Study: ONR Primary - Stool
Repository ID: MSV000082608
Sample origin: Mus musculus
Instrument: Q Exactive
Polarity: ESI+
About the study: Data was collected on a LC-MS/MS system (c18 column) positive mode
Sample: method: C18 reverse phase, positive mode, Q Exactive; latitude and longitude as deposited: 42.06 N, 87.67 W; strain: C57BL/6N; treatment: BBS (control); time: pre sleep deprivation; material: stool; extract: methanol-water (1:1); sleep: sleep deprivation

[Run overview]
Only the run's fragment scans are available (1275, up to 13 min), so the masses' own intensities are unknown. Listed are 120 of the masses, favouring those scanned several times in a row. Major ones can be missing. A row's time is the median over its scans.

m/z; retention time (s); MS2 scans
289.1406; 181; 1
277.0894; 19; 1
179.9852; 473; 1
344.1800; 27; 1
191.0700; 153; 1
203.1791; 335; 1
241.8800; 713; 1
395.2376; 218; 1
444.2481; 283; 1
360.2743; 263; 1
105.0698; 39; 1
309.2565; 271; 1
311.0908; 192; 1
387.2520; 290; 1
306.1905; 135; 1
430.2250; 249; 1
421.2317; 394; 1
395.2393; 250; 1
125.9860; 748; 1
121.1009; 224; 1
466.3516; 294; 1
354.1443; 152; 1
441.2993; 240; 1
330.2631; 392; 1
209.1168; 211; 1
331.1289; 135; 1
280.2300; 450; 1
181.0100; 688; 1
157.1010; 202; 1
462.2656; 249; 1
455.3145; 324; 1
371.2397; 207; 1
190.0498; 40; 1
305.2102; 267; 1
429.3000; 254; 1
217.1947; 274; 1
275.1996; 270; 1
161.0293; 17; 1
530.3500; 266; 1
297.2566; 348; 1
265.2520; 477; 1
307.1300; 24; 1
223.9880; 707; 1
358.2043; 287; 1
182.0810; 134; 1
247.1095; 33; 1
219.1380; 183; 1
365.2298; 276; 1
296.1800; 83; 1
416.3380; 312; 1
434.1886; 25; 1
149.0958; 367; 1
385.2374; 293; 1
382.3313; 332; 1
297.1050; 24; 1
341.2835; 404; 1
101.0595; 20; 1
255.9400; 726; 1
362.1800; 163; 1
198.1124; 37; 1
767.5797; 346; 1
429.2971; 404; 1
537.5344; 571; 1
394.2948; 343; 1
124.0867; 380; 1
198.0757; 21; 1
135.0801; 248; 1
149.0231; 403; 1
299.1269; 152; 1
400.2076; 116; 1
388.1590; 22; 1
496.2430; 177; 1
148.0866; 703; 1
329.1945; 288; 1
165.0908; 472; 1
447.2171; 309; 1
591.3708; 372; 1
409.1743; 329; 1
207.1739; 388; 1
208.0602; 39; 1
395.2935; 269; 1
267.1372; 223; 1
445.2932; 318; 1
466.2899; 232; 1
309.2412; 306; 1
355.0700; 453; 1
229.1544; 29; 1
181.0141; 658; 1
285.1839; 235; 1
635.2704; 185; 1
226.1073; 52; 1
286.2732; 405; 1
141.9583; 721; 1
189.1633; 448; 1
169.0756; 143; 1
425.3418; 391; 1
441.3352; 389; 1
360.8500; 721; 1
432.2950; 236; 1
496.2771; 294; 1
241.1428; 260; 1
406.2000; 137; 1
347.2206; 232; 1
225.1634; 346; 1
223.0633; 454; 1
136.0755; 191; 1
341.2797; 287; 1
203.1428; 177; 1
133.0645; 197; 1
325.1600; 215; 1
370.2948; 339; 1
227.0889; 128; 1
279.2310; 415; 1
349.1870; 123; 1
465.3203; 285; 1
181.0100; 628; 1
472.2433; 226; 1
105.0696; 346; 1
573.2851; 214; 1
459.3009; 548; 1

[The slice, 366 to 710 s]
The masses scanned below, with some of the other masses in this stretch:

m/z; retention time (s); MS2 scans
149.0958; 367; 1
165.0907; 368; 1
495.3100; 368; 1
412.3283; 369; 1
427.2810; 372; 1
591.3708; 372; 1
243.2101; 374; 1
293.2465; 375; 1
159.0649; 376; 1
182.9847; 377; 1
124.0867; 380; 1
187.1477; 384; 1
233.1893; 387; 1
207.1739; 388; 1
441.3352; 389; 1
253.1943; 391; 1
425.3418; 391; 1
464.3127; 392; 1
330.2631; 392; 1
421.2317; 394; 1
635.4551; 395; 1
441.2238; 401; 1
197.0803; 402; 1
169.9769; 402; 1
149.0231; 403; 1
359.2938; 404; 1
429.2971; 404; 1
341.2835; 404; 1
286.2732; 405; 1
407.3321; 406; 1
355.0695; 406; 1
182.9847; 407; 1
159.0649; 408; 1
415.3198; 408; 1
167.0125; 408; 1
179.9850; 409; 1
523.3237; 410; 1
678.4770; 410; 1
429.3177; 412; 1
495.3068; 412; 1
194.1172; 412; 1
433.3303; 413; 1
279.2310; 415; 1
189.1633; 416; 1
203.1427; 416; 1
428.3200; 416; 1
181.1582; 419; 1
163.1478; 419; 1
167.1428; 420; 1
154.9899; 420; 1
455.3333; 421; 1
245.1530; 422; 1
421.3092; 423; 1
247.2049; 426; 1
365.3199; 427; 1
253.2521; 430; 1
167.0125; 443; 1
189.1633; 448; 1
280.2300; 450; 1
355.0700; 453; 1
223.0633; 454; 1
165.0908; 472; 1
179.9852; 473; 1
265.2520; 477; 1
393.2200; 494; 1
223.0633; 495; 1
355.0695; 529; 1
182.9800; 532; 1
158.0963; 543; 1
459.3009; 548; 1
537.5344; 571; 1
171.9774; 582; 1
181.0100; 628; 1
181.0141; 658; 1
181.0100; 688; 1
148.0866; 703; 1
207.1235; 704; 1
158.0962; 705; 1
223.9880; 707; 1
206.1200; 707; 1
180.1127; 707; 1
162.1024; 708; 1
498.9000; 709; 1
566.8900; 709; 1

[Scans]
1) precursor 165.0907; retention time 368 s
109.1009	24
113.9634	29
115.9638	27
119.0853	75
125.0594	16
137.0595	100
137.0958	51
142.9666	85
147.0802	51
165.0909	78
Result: Ion C10H13O2+, likely [M+H]+ of C10H12O2; structure open. (p = 0.81).
Structure candidates for C10H12O2 [M+H]+, most likely first: 13% Thymoquinone, CC1=CC(=O)C(C(C)C)=CC1=O | 9% 3-methyl-6-propan-2-ylcyclohexa-3,5-diene-1,2-dione, CC1=CC=C(C(C)C)C(=O)C1=O | 7% 2-methyl-6-propan-2-ylcyclohexa-2,5-diene-1,4-dione, CC1=CC(=O)C=C(C(C)C)C1=O | 5% 2-ethylidene-4-propan-2-ylcyclopent-4-ene-1,3-dione, CC=C1C(=O)C=C(C(C)C)C1=O | 4% 2,6-dimethyl-2,3-dihydro-1-benzofuran-4-ol, Cc1cc(O)c2c(c1)OC(C)C2 | 62% something else
Fragment ions: 165.0909 C10H13O2+ precursor | 147.0802 C10H11O+ (H2O lost) | 137.0958 C9H13O+ (CO lost) | 137.0595 C8H9O2+ (C2H4 lost) | 125.0594 C7H9O2+ (C3H4 lost) | 119.0853 C9H11+ (CH2O2 lost) | 109.1009 C8H13+ (C2O2 lost)

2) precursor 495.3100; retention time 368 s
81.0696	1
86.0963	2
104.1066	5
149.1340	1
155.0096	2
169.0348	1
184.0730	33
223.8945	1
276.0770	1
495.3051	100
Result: Low-mass fragments fit 104.1066 C5H14NO+, 86.0963 C5H12N+. Formula: undetermined. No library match.

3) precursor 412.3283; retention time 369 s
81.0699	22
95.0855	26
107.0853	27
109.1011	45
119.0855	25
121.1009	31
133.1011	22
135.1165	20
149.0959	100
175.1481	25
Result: Low-mass fragments fit 149.0959 C10H13O+, 135.1165 C10H15+, 133.1011 C10H13+, 121.1009 C9H13+, 119.0855 C9H11+, 109.1011 C8H13+, 107.0853 C8H11+, 95.0855 C7H11+, 81.0699 C6H9+. Formula: undetermined. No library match.

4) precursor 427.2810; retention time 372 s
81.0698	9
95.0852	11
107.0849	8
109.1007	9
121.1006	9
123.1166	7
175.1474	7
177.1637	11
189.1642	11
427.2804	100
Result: Tentative composition C25H40NaO4+. (p = 0.50).
Fragment ions: 427.2804 C25H40NaO4+ precursor | 189.1642 C14H21+ | 177.1637 C13H21+ | 175.1474 C13H19+ | 123.1166 C9H15+ | 121.1006 C9H13+ | 109.1007 C8H13+ | 107.0849 C8H11+ | 95.0852 C7H11+ | 81.0698 C6H9+

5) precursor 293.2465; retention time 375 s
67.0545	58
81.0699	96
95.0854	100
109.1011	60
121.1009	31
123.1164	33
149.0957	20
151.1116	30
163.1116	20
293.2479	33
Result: Tentatively the lipid FA 18:3 methyl ester (C19H32O2, [M+H]+). (p = 0.83).
Fragment ions: 293.2479 C19H33O2+ precursor | 163.1116 C11H15O+ | 151.1116 C10H15O+ | 149.0957 C10H13O+ | 123.1164 C9H15+ | 121.1009 C9H13+ | 109.1011 C8H13+ | 95.0854 C7H11+ | 81.0699 C6H9+ | 67.0545 C5H7+

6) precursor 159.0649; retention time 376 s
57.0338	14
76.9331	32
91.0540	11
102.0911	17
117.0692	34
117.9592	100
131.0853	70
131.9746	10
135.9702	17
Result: Likely inorganic or metal-containing ion. This scan alone may not settle the call. (p = 0.78)

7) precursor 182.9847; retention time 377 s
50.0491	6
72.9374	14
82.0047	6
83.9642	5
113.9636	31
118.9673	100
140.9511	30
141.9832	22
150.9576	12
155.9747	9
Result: Likely inorganic or metal-containing ion. (p = 0.80)

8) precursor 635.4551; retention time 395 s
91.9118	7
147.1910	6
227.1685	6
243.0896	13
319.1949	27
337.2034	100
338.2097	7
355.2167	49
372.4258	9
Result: Formula candidates: C34H69O6P2+ 0.44. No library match.

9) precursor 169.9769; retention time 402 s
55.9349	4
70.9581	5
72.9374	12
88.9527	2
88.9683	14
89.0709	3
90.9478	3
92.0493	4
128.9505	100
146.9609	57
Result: Likely inorganic or metal-containing ion. (p = 0.80)

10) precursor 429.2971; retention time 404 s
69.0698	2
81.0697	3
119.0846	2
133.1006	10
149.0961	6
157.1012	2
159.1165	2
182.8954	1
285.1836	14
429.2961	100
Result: Low-mass fragments fit 159.1165 C12H15+, 157.1012 C12H13+, 149.0961 C10H13O+, 133.1006 C10H13+, 119.0846 C9H11+, 81.0697 C6H9+, 69.0698 C5H9+. Formula candidates: C27H41O4+ 0.41. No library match.

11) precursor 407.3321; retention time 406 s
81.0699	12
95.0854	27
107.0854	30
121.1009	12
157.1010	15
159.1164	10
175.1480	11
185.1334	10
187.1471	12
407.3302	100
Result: Tentative composition C29H43O+. This scan alone may not settle the call. (p = 0.77).
Fragment ions: 407.3302 C29H43O+ precursor | 187.1471 C14H19+ | 175.1480 C13H19+ | 159.1164 C12H15+ | 157.1010 C12H13+ | 121.1009 C9H13+ | 107.0854 C8H11+ | 95.0854 C7H11+ | 81.0699 C6H9+

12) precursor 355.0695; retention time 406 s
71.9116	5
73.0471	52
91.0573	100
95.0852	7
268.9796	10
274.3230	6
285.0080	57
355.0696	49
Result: Likely siloxane background ion. (p = 0.95)

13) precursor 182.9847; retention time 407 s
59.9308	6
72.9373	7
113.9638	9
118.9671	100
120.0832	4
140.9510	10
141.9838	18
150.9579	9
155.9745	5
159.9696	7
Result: Likely inorganic or metal-containing ion. (p = 0.80)

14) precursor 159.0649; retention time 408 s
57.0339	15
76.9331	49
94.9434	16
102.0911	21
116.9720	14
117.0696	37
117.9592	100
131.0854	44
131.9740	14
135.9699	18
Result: Likely inorganic or metal-containing ion. This scan alone may not settle the call. (p = 0.78)

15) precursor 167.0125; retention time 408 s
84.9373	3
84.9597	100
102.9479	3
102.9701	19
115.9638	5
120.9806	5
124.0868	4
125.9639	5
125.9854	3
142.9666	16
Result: Likely inorganic or metal-containing ion. (p = 0.80)

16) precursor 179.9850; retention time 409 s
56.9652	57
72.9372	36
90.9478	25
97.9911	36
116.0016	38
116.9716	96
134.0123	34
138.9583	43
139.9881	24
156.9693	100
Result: Likely iron adduct ion: FeC5H6N3O+. (p = 0.94)

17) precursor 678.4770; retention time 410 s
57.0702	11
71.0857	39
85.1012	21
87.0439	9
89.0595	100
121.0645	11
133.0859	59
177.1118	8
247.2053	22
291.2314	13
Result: Ion C35H68NO11+, likely [M+NH4]+ of C35H64O11; structure open. (p = 0.97).
Structure candidates for C35H64O11 [M+NH4]+, most likely first: 29% CCCCCCCCCc1ccc(OCCOCCOCCOCCOCCOCCOCCOCCOCCOCCO)cc1 | 14% CCCCCCC(C)(C)c1ccc(OCCOCCOCCOCCOCCOCCOCCOCCOCCOCCO)cc1 | 6% CC(C)C(C)CC(C)(C)c1ccc(OCCOCCOCCOCCOCCOCCOCCOCCOCCOCCO)cc1 | 3% CC(C)CCCCCCc1ccc(OCCOCCOCCOCCOCCOCCOCCOCCOCCOCCO)cc1 | 48% something else
Fragment ions: 291.2314 C19H31O2+ | 247.2053 C17H27O+ | 177.1118 C8H17O4+ | 133.0859 C6H13O3+ | 121.0645 C8H9O+ | 89.0595 C4H9O2+ | 87.0439 C4H7O2+ | 85.1012 C6H13+ | 71.0857 C5H11+ | 57.0702 C4H9+

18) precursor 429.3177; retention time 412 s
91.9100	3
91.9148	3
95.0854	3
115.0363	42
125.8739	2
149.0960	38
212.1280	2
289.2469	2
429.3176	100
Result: Tentative composition C22H46NaO6+. This scan alone may not settle the call. (p = 0.70).
Fragment ions: 429.3176 C22H46NaO6+ precursor | 149.0960 C10H13O+ | 115.0363 C3H8NaO3+ | 95.0854 C7H11+

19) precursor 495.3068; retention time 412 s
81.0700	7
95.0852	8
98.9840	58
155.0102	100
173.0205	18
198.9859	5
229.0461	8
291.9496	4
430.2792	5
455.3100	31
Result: Tentatively the lipid LPG O-18:2 (C24H47O8P, [M+H]+). (p = 0.52).
Fragment ions: 229.0461 C6H14O7P+ | 173.0205 C3H10O6P+ | 155.0102 C3H8O5P+ | 98.9840 H4O4P+ | 95.0852 C7H11+ | 81.0700 C6H9+

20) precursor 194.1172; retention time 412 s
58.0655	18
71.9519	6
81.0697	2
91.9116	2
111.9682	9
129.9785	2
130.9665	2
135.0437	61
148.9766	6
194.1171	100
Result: [M]+ of C11H16NO2; best candidate, uncertain: (4-carboxyphenyl)methyl-trimethylazanium, C[N+](C)(C)Cc1ccc(C(=O)O)cc1. (p = 0.52).
Structure candidates for C11H16NO2 [M]+, most likely first: 52% (4-carboxyphenyl)methyl-trimethylazanium, C[N+](C)(C)Cc1ccc(C(=O)O)cc1 | 48% something else
Fragment ions: 194.1171 C11H16NO2+ precursor | 135.0437 C8H7O2+ (C3H9N lost) | 58.0655 C3H8N+

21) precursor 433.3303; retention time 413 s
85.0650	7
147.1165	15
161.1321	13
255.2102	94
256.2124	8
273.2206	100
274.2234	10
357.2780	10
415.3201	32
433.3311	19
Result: [M+H]+ of C27H44O4; a weak lead is Barbourgenin, CC1C2C(CC3C4CCC5CC(O)CCC5(C)C4CCC32C)OC12CCC(CO)CO2 or something close to it. (p = 0.50).
Fragment ions: 433.3311 C27H45O4+ precursor | 415.3201 C27H43O3+ (H2O lost) | 357.2780 C24H37O2+ (C3H8O2 lost) | 273.2206 C19H29O+ | 255.2102 C19H27+ | 161.1321 C12H17+ | 147.1165 C11H15+ | 85.0650 C5H9O+

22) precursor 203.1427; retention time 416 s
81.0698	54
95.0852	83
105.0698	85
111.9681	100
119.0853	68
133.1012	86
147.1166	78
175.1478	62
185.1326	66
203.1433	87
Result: The ion is C14H19O+. (p = 1.00).
Fragment ions: 203.1433 C14H19O+ precursor | 185.1326 C14H17+ (H2O lost) | 175.1478 C13H19+ (CO lost) | 147.1166 C11H15+ (C3H4O lost) | 133.1012 C10H13+ (C4H6O lost) | 119.0853 C9H11+ (C5H8O lost) | 105.0698 C8H9+ (C6H10O lost) | 95.0852 C7H11+ | 81.0698 C6H9+

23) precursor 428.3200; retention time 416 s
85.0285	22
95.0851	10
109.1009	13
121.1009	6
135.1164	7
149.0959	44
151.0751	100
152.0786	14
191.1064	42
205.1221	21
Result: Tentative composition C20H46NO8+. The call may need more than this one scan. (p = 0.52).
Fragment ions: 205.1221 C13H17O2+ | 191.1064 C12H15O2+ | 151.0751 C9H11O2+ | 149.0959 C10H13O+ | 135.1164 C10H15+ | 121.1009 C9H13+ | 109.1009 C8H13+ | 95.0851 C7H11+ | 85.0285 C4H5O2+

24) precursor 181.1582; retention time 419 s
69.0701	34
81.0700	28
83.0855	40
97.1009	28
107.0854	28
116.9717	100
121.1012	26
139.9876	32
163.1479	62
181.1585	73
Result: The ion is C12H21O+. (p = 1.00).
Fragment ions: 181.1585 C12H21O+ precursor | 163.1479 C12H19+ (H2O lost) | 121.1012 C9H13+ (C3H8O lost) | 107.0854 C8H11+ (C4H10O lost) | 97.1009 C7H13+ (C5H8O lost) | 83.0855 C6H11+ (C6H10O lost) | 81.0700 C6H9+ | 69.0701 C5H9+

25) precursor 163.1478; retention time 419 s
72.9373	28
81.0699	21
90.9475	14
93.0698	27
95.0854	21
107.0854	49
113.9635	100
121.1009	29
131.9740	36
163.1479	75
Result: The ion is C12H19+.

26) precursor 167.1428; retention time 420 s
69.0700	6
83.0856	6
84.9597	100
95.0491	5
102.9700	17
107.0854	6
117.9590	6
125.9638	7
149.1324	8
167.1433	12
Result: The ion is C11H19O+. Some main peaks are unassigned, so the spectrum may be mixed.

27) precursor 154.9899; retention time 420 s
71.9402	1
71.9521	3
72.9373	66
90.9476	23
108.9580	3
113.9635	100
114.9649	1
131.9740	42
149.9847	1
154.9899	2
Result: Likely inorganic or metal-containing ion. (p = 0.80)

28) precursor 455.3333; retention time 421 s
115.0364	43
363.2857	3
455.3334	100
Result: Ion C24H48NaO6+, likely [M+Na]+ of C24H48O6; structure open. (p = 1.00).
Fragment ions: 455.3334 C24H48NaO6+ precursor | 363.2857 C21H40NaO3+ (C3H8O3 lost) | 115.0364 C3H8NaO3+

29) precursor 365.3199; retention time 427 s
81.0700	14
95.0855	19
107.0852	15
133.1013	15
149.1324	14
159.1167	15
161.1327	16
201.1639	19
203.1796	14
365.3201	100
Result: Tentative composition C27H41+. (p = 0.88).
Fragment ions: 365.3201 C27H41+ precursor | 203.1796 C15H23+ | 201.1639 C15H21+ | 161.1327 C12H17+ | 159.1167 C12H15+ | 149.1324 C11H17+ | 133.1013 C10H13+ | 107.0852 C8H11+ | 95.0855 C7H11+ | 81.0700 C6H9+

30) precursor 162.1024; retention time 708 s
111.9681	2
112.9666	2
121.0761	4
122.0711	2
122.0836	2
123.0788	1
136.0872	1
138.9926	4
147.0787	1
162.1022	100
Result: The ion is C9H12N3+. (p = 0.96).
Fragment ions: 162.1022 C9H12N3+ precursor | 147.0787 C8H9N3+• | 136.0872 C7H10N3+ (C2H2 lost) | 123.0788 C6H9N3+• | 122.0836 C7H10N2+• | 122.0711 C6H8N3+ (C3H4 lost) | 121.0761 C7H9N2+ (C2H3N lost)

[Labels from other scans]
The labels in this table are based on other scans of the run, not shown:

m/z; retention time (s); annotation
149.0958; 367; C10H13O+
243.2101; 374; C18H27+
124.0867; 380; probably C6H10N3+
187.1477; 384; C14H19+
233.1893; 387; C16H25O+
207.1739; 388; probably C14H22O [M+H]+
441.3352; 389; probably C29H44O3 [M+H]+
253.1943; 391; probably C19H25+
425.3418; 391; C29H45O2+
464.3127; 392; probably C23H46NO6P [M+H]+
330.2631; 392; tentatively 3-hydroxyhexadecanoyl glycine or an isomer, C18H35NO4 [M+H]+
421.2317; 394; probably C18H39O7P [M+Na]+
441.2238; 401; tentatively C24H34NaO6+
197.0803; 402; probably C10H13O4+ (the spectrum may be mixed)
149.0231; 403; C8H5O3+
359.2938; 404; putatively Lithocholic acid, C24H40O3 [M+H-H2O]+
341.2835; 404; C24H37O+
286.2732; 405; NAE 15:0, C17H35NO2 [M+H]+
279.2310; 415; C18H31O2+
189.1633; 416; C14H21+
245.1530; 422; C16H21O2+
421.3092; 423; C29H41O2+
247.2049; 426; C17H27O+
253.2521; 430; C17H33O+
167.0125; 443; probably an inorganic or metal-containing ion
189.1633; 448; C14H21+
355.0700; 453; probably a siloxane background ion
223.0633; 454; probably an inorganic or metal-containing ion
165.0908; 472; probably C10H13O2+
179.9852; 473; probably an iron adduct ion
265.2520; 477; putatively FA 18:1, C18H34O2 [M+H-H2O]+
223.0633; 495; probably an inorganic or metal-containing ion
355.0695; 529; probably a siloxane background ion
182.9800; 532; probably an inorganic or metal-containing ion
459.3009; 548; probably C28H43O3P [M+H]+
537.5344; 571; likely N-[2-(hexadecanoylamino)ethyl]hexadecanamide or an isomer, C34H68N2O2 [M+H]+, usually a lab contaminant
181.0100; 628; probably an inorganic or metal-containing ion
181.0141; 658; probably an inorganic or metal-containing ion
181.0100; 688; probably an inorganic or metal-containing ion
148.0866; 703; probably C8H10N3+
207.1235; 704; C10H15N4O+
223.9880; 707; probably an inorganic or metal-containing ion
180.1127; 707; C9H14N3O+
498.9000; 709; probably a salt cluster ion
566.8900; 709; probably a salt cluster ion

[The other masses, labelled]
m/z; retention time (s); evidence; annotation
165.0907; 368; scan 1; probably C10H12O2 [M+H]+
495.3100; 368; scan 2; no label
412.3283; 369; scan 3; no label
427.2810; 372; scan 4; tentatively C25H40NaO4+
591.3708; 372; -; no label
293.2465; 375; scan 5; tentatively FA 18:3 methyl ester, C19H32O2 [M+H]+
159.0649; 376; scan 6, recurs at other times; probably an inorganic or metal-containing ion (perhaps background, or a peak's tail)
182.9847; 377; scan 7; probably an inorganic or metal-containing ion
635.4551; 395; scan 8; no label
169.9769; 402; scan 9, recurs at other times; probably an inorganic or metal-containing ion (perhaps background, or a peak's tail)
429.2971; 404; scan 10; no label
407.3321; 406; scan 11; tentatively C29H43O+
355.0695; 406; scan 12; probably a siloxane background ion
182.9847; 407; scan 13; probably an inorganic or metal-containing ion
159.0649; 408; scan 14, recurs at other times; probably an inorganic or metal-containing ion (perhaps background, or a peak's tail)
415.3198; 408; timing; probably [M+H-H2O]+ of the molecule that gives 433.3303 (tentatively Barbourgenin or an isomer)
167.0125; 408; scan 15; probably an inorganic or metal-containing ion
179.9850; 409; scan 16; probably an iron adduct ion
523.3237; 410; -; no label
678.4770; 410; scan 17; probably C35H64O11 [M+NH4]+
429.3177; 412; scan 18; tentatively C22H46NaO6+
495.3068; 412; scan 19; tentatively LPG O-18:2, C24H47O8P [M+H]+
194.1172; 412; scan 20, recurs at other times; tentatively (4-carboxyphenyl)methyl-trimethylazanium, C11H16NO2 [M]+, usually a lab contaminant (perhaps background, or a peak's tail)
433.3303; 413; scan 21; tentatively Barbourgenin or an isomer, C27H44O4 [M+H]+
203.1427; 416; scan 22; C14H19O+
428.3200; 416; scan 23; tentatively C20H46NO8+
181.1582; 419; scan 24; C12H21O+
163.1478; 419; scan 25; probably C12H19+
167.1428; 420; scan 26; probably C11H19O+ (the spectrum may be mixed)
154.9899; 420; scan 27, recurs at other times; probably an inorganic or metal-containing ion (perhaps background, or a peak's tail)
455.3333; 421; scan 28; probably C24H48O6 [M+Na]+
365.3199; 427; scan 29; tentatively C27H41+
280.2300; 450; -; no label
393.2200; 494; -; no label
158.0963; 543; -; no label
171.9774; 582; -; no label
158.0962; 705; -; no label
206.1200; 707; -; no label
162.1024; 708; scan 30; C9H12N3+

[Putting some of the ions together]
- At 413 s, 2 masses probably come from one molecule, tentatively Barbourgenin or an isomer (C27H44O4): 433.3303 [M+H]+ and 415.3198 [M+H-H2O]+.